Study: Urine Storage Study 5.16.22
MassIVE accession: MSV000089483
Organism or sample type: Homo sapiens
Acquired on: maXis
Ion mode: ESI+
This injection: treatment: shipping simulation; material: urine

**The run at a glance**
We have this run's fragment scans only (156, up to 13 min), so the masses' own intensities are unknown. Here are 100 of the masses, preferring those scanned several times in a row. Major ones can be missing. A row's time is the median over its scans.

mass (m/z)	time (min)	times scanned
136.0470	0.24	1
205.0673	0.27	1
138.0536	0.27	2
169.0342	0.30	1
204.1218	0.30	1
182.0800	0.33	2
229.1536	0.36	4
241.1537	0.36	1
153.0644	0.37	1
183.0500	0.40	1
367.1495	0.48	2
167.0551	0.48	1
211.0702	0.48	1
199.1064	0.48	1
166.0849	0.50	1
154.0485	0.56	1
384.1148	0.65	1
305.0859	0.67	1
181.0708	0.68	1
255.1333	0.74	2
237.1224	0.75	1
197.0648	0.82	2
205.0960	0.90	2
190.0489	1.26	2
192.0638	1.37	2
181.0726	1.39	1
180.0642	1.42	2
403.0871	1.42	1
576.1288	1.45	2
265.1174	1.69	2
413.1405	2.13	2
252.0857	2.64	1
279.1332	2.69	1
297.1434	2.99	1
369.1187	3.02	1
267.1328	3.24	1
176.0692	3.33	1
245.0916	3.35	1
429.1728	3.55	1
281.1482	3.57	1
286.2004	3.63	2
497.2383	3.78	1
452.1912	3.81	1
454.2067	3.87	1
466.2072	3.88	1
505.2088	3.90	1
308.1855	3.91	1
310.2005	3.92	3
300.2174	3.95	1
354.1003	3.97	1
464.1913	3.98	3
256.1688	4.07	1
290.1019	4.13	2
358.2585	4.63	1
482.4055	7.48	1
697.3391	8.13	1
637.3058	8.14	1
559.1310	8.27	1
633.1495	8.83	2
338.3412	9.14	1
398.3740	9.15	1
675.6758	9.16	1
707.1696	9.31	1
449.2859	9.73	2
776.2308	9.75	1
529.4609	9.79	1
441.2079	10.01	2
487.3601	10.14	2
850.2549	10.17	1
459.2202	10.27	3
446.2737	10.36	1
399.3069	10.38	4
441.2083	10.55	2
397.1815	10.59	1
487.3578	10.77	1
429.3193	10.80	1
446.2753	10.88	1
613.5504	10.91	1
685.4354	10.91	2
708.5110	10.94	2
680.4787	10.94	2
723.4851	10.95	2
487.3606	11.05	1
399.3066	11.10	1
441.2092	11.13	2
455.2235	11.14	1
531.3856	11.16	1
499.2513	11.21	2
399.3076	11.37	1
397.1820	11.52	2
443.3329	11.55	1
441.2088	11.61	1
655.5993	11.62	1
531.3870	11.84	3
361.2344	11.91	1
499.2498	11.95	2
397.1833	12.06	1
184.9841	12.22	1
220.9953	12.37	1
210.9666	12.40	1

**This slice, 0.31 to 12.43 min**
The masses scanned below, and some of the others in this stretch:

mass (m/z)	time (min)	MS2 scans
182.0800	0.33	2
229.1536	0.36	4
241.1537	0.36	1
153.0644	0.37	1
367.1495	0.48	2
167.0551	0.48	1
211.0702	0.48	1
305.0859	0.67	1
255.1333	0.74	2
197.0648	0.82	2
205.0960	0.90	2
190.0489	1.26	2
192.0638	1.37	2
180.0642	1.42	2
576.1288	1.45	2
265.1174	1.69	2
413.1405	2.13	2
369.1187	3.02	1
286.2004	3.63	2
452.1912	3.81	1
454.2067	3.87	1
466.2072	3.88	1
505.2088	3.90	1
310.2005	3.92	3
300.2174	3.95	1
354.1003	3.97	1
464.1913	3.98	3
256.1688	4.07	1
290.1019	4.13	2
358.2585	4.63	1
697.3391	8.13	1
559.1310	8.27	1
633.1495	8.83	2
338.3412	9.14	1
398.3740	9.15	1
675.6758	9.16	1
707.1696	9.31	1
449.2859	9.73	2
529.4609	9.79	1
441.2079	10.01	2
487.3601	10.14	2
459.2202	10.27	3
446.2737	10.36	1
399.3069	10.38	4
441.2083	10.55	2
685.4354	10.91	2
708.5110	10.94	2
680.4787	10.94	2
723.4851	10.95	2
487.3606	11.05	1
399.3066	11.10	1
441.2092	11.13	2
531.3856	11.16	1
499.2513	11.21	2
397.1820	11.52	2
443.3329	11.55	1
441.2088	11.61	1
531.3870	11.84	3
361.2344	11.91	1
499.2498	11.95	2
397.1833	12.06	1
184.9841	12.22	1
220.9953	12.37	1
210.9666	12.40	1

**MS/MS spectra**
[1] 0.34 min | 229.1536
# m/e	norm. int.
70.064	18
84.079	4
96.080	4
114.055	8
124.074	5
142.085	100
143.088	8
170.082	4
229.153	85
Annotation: Tentatively Tmap, CC(C(=O)N1CCCC1C(=O)[O-])[N+](C)(C)C (C11H21N2O3, [M]+).
Fragment ions: 70.064 C4H8N+; 114.055 C5H8NO2+; 124.074 C7H10NO+; 142.085 C7H12NO2+; 229.153 precursor
Structure candidates, most likely first: Tmap, CC(C(=O)N1CCCC1C(=O)[O-])[N+](C)(C)C as [M]+ 68%; C[N+](C)(C)CCC(=O)N1CCCC1C(=O)O as [M]+ (in silico) 3%; none of these 29%

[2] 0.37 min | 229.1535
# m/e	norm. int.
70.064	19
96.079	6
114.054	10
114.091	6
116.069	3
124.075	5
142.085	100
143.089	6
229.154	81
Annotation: Tentatively Tmap, CC(C(=O)N1CCCC1C(=O)[O-])[N+](C)(C)C (C11H21N2O3, [M]+).
Fragment ions: 70.064 C4H8N+; 96.079 C6H10N+; 114.054 C5H8NO2+; 114.091 C6H12NO+; 124.075 C7H10NO+; 142.085 C7H12NO2+; 229.154 precursor
Structure candidates, most likely first: Tmap, CC(C(=O)N1CCCC1C(=O)[O-])[N+](C)(C)C as [M]+ 69%; C[N+](C)(C)CCC(=O)N1CCCC1C(=O)O as [M]+ (in silico) 3%; none of these 28%

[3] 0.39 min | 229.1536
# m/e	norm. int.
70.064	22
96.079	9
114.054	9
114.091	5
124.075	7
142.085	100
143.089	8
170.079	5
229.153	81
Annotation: Tentatively Tmap, CC(C(=O)N1CCCC1C(=O)[O-])[N+](C)(C)C (C11H21N2O3, [M]+).
Fragment ions: 70.064 C4H8N+; 96.079 C6H10N+; 114.054 C5H8NO2+; 114.091 C6H12NO+; 124.075 C7H10NO+; 142.085 C7H12NO2+; 170.079 C8H12NO3+; 229.153 precursor
Structure candidates, most likely first: Tmap, CC(C(=O)N1CCCC1C(=O)[O-])[N+](C)(C)C as [M]+ 68%; C[N+](C)(C)CCC(=O)N1CCCC1C(=O)O as [M]+ (in silico) 3%; none of these 29%

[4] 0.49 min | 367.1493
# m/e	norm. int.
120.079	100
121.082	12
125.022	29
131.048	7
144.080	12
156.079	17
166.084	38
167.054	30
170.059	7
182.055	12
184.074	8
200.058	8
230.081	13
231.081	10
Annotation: [M+H]+ of C17H22N2O7; a weak lead is Tryptophan 2-C-mannoside, NC(Cc1c(C2OC(CO)C(O)C(O)C2O)[nH]c2ccccc12)C(=O)O or something close to it. This scan alone may not settle the call.
Fragment ions: 120.079 C8H10N+; 125.022 C6H5O3+; 131.048 C9H7O+; 144.080 C10H10N+; 156.079 C11H10N+; 166.084 C9H12NO2+; 167.054 C5H11O6+; 170.059 C11H8NO+
Structure candidates for C17H22N2O7 [M+H]+, most likely first: Tryptophan 2-C-mannoside, NC(Cc1c(C2OC(CO)C(O)C(O)C2O)[nH]c2ccccc12)C(=O)O 41%; O=C(O)C1Cc2c([nH]c3ccccc23)C(C(O)C(O)C(O)C(O)CO)N1 7%; 1-beta-D-Glucopyranosyl-L-tryptophan, NC(Cc1cn(C2OC(CO)C(O)C(O)C2O)c2ccccc12)C(=O)O 7%; none of these 45%

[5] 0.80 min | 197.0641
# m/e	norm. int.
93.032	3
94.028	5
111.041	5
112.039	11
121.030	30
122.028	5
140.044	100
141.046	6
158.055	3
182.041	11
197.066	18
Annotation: [M+H]+ of C7H8N4O3; a weak lead is 1,7-dimethyluric acid, Cn1c(=O)[nH]c2[nH]c(=O)n(C)c2c1=O or something close to it.
Fragment ions: 94.028 C5H4NO+; 112.039 C5H6NO2+; 140.044 C5H6N3O2+; 197.066 precursor
Structure candidates for C7H8N4O3 [M+H]+, most likely first: 1,7-dimethyluric acid, Cn1c(=O)[nH]c2[nH]c(=O)n(C)c2c1=O 32%; 1,9-dimethyluric acid, Cn1c(=O)[nH]c2c([nH]c(=O)n2C)c1=O 5%; none of these 63%

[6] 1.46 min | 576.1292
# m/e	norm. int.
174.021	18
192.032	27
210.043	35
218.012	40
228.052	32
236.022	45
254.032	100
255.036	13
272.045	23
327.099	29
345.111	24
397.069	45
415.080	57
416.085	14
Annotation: Formula candidates: C30H26NO9S+, score 0.16. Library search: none.

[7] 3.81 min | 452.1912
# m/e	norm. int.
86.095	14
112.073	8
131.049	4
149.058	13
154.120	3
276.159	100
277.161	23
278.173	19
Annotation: Ion C22H30NO9+, likely [M+H]+ of C22H29NO9; structure open. Class: Organooxygen compounds.
Fragment ions: 86.095 C5H12N+; 112.073 C6H10NO+; 149.058 C9H9O2+; 276.159 C16H22NO3+; 278.173 C16H24NO3+

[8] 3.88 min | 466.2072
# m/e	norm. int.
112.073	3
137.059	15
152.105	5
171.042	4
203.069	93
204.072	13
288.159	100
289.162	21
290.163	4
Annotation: Ion C23H32NO9+, likely [M+H]+ of C23H31NO9; structure open. This scan alone may not settle the call.
Fragment ions: 137.059 C8H9O2+; 152.105 C9H14NO+; 171.042 C11H7O2+; 203.069 C12H11O3+; 288.159 C17H22NO3+
Structure candidates for C23H31NO9 [M+H]+, most likely first: COc1cc(CCC=CC(=O)N2CCCCC2)ccc1OC1OC(C(=O)O)C(O)C(O)C1O (in silico) 15%; none of these 85%

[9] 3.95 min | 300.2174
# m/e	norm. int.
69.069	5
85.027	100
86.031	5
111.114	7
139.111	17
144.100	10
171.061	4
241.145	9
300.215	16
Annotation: The ion is C16H30NO4+.
Fragment ions: 69.069 C5H9+; 85.027 C4H5O2+; 111.114 C8H15+; 139.111 C9H15O+; 144.100 C7H14NO2+; 300.215 precursor

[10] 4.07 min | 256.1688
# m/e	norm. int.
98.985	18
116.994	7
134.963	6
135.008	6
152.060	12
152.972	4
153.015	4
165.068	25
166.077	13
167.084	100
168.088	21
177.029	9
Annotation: Formula candidates: C17H22NO+, score 0.24. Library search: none.

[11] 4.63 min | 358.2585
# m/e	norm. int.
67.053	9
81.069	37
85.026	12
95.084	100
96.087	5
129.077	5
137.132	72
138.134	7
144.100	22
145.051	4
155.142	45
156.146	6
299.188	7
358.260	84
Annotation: Ion C19H36NO5+, likely [M+H]+ of C19H35NO5; structure open.
Fragment ions: 67.053 C5H7+; 81.069 C6H9+; 85.026 C4H5O2+; 95.084 C7H11+; 137.132 C10H17+; 144.100 C7H14NO2+; 155.142 C10H19O+

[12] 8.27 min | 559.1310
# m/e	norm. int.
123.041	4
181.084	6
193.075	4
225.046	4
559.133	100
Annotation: Ion formula probably C25H27N4O7S2+. This scan alone may not settle the call.
Fragment ions: 181.084 C10H13O3+

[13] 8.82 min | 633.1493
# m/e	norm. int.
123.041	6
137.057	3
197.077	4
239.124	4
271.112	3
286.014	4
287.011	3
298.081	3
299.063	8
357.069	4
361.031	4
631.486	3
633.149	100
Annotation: Reads as siloxane background ion. This scan alone may not settle the call.

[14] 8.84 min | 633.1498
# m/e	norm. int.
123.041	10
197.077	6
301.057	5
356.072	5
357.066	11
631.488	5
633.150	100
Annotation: Reads as siloxane background ion. This scan alone may not settle the call.

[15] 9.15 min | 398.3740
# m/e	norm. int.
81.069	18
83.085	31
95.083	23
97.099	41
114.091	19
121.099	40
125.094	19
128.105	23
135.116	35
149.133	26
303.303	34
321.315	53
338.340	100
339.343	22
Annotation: Low-mass fragments fit 149.133 C11H17+, 97.099 C7H13+, 83.085 C6H11+. Formula candidates: C23H48N3O2+, score 0.09. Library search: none.

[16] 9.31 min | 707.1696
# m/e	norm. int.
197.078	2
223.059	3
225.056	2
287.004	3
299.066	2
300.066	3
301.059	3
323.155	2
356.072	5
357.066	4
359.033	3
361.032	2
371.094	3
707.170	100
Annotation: Reads as siloxane background ion. This scan alone may not settle the call.

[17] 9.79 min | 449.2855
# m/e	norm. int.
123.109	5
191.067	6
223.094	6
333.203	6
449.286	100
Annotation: Ion C24H42NaO6+, likely [M+Na]+ of C24H42O6; structure open. Another ion of the same compound would help confirm this.
Fragment ions: 333.203 C18H30NaO4+; 449.286 precursor

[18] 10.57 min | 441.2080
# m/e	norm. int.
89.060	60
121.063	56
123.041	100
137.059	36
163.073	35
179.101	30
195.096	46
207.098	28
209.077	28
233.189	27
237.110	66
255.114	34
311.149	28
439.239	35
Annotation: Low-mass fragments fit 89.060 C4H9O2+. Formula: undetermined. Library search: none.

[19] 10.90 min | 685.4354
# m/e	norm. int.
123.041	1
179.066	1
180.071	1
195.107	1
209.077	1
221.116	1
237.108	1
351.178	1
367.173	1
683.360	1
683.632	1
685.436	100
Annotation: Ion formula probably C42H63NaO4P+. Another ion of the same compound would help confirm this.

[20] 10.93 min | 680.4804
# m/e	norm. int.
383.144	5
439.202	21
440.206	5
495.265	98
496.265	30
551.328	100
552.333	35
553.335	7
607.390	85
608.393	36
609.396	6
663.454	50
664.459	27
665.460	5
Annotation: [M+NH4]+ of C42H63O4P, probably Tris(2,4-di-tert-butylphenyl)phosphate, CC(C)(C)c1ccc(OP(=O)(Oc2ccc(C(C)(C)C)cc2C(C)(C)C)Oc2ccc(C(C)(C)C)cc2C(C)(C)C)c(C(C)(C)C)c1. Class: Organic phosphoric acids and derivatives.
Fragment ions: 439.202 C26H32O4P+; 495.265 C30H40O4P+; 551.328 C34H48O4P+; 607.390 C38H56O4P+; 663.454 C42H64O4P+
Structure candidates for C42H63O4P [M+NH4]+, most likely first: Tris(2,4-di-tert-butylphenyl)phosphate, CC(C)(C)c1ccc(OP(=O)(Oc2ccc(C(C)(C)C)cc2C(C)(C)C)Oc2ccc(C(C)(C)C)cc2C(C)(C)C)c(C(C)(C)C)c1 80%; none of these 20%

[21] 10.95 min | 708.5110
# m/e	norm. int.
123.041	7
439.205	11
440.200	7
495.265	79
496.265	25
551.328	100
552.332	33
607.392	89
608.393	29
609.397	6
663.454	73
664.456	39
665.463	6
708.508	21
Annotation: Precursor loses C2H7N to 663.454. Formula candidates: C37H75NO9P+, score 0.17. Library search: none.

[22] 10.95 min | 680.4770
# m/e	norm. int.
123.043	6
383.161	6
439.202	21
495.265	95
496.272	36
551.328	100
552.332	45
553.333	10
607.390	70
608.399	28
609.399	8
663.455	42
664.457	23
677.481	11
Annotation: [M+NH4]+ of C42H63O4P, probably Tris(2,4-di-tert-butylphenyl)phosphate, CC(C)(C)c1ccc(OP(=O)(Oc2ccc(C(C)(C)C)cc2C(C)(C)C)Oc2ccc(C(C)(C)C)cc2C(C)(C)C)c(C(C)(C)C)c1. Class: Organic phosphoric acids and derivatives.
Fragment ions: 439.202 C26H32O4P+; 495.265 C30H40O4P+; 551.328 C34H48O4P+; 607.390 C38H56O4P+; 609.399 C38H58O4P+
Structure candidates for C42H63O4P [M+NH4]+, most likely first: Tris(2,4-di-tert-butylphenyl)phosphate, CC(C)(C)c1ccc(OP(=O)(Oc2ccc(C(C)(C)C)cc2C(C)(C)C)Oc2ccc(C(C)(C)C)cc2C(C)(C)C)c(C(C)(C)C)c1 78%; none of these 22%

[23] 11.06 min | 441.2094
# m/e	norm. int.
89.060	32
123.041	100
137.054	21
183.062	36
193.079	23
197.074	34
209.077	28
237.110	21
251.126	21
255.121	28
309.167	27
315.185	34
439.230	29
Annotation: Precursor loses C5H8O4 to 309.167. Low-mass fragments fit 89.060 C4H9O2+. Formula: undetermined. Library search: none.

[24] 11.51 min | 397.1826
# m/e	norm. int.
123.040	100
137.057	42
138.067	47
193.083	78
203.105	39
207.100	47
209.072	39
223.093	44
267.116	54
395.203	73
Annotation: Ion formula probably C20H29O8+. This scan alone may not settle the call.
Fragment ions: 137.057 C8H9O2+; 193.083 C11H13O3+; 203.105 C13H15O2+; 207.100 C12H15O3+; 223.093 C12H15O4+
Structure candidates for C20H28O8 [M+H]+, most likely first: COC(=O)C=CC(=O)OC1OC2OC3(C)CCC4C(C)CCC(C1C)C24OO3 34%; none of these 66%

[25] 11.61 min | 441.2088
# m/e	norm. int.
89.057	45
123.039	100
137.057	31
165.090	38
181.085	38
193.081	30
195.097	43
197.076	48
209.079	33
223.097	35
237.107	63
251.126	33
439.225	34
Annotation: Ion formula probably C23H29N4O5+. This scan alone may not settle the call.
Fragment ions: 123.039 C2H7N2O4+; 165.090 C10H13O2+; 181.085 C10H13O3+; 193.081 C6H13N2O5+; 237.107 C13H17O4+

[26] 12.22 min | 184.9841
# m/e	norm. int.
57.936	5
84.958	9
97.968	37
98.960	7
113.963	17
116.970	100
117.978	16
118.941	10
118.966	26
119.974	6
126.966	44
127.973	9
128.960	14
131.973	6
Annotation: Reads as inorganic or metal-containing ion.

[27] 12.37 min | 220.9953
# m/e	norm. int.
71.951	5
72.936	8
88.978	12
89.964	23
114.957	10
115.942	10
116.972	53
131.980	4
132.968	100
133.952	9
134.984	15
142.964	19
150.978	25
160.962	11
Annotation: Reads as inorganic or metal-containing ion.

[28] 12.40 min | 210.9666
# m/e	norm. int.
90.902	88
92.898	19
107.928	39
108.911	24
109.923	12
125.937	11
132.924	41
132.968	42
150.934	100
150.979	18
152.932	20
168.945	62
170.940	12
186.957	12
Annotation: Reads as inorganic or metal-containing ion.

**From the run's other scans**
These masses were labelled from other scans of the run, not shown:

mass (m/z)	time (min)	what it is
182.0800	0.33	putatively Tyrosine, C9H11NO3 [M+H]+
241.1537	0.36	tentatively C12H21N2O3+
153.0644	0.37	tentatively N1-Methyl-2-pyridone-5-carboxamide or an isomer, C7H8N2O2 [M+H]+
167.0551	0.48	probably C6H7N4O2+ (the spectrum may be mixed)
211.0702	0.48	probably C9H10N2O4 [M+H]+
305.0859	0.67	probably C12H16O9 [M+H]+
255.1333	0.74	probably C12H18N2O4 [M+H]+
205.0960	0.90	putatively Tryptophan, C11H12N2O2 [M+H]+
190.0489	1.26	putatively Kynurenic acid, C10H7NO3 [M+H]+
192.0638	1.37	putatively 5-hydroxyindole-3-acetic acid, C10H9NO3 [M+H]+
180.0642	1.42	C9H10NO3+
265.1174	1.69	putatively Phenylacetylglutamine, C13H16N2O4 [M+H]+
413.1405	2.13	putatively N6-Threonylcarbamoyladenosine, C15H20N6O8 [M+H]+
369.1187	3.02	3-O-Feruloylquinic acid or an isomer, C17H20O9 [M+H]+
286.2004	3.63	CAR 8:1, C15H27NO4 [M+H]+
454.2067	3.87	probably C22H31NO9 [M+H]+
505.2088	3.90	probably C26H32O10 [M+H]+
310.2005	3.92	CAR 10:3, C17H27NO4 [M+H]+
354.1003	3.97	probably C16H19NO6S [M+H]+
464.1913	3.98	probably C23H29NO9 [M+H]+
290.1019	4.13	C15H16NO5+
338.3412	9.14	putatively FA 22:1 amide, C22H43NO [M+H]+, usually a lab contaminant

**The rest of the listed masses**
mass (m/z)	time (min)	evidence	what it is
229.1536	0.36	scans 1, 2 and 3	tentatively Tmap, C11H21N2O3 [M]+
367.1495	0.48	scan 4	tentatively Tryptophan 2-C-mannoside or an isomer, C17H22N2O7 [M+H]+
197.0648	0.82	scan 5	tentatively 1,7-dimethyluric acid or an isomer, C7H8N4O3 [M+H]+
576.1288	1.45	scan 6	no label
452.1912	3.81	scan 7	probably C22H29NO9 [M+H]+
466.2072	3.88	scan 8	probably C23H31NO9 [M+H]+
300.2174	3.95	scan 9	C16H30NO4+
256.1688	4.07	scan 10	no label
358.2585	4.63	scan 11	probably C19H35NO5 [M+H]+
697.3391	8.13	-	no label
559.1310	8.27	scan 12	tentatively C25H27N4O7S2+
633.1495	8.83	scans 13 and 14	probably a siloxane background ion
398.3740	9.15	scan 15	no label
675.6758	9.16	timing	probably [2M+H]+ of the molecule that gives 338.3412 (putatively FA 22:1 amide), usually a lab contaminant
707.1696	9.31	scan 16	probably a siloxane background ion
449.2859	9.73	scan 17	probably C24H42O6 [M+Na]+
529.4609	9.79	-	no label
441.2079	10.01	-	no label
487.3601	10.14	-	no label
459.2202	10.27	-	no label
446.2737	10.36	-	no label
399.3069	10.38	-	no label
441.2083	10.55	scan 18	no label
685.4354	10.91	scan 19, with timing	probably [M+Na]+ of the molecule that gives 680.4787 (likely Tris(2,4-di-tert-butylphenyl)phosphate), usually a lab contaminant
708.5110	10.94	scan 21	no label
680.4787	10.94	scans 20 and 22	likely Tris(2,4-di-tert-butylphenyl)phosphate, C42H63O4P [M+NH4]+, usually a lab contaminant
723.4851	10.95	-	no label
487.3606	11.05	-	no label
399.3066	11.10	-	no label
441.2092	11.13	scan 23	no label
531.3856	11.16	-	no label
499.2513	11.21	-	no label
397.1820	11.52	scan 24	tentatively C20H29O8+
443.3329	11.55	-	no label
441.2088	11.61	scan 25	tentatively C23H29N4O5+
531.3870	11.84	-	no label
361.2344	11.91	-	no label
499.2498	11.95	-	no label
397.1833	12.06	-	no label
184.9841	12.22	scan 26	probably an inorganic or metal-containing ion
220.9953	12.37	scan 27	probably an inorganic or metal-containing ion
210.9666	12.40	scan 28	probably an inorganic or metal-containing ion

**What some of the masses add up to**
- At 9.14 min, 2 masses probably come from one molecule, putatively FA 22:1 amide (C22H43NO), usually a lab contaminant: 338.3412 [M+H]+ and 675.6758 [2M+H]+.
- At 10.94 min, 2 masses probably come from one molecule, likely Tris(2,4-di-tert-butylphenyl)phosphate (C42H63O4P), usually a lab contaminant: 680.4787 [M+NH4]+ and 685.4354 [M+Na]+.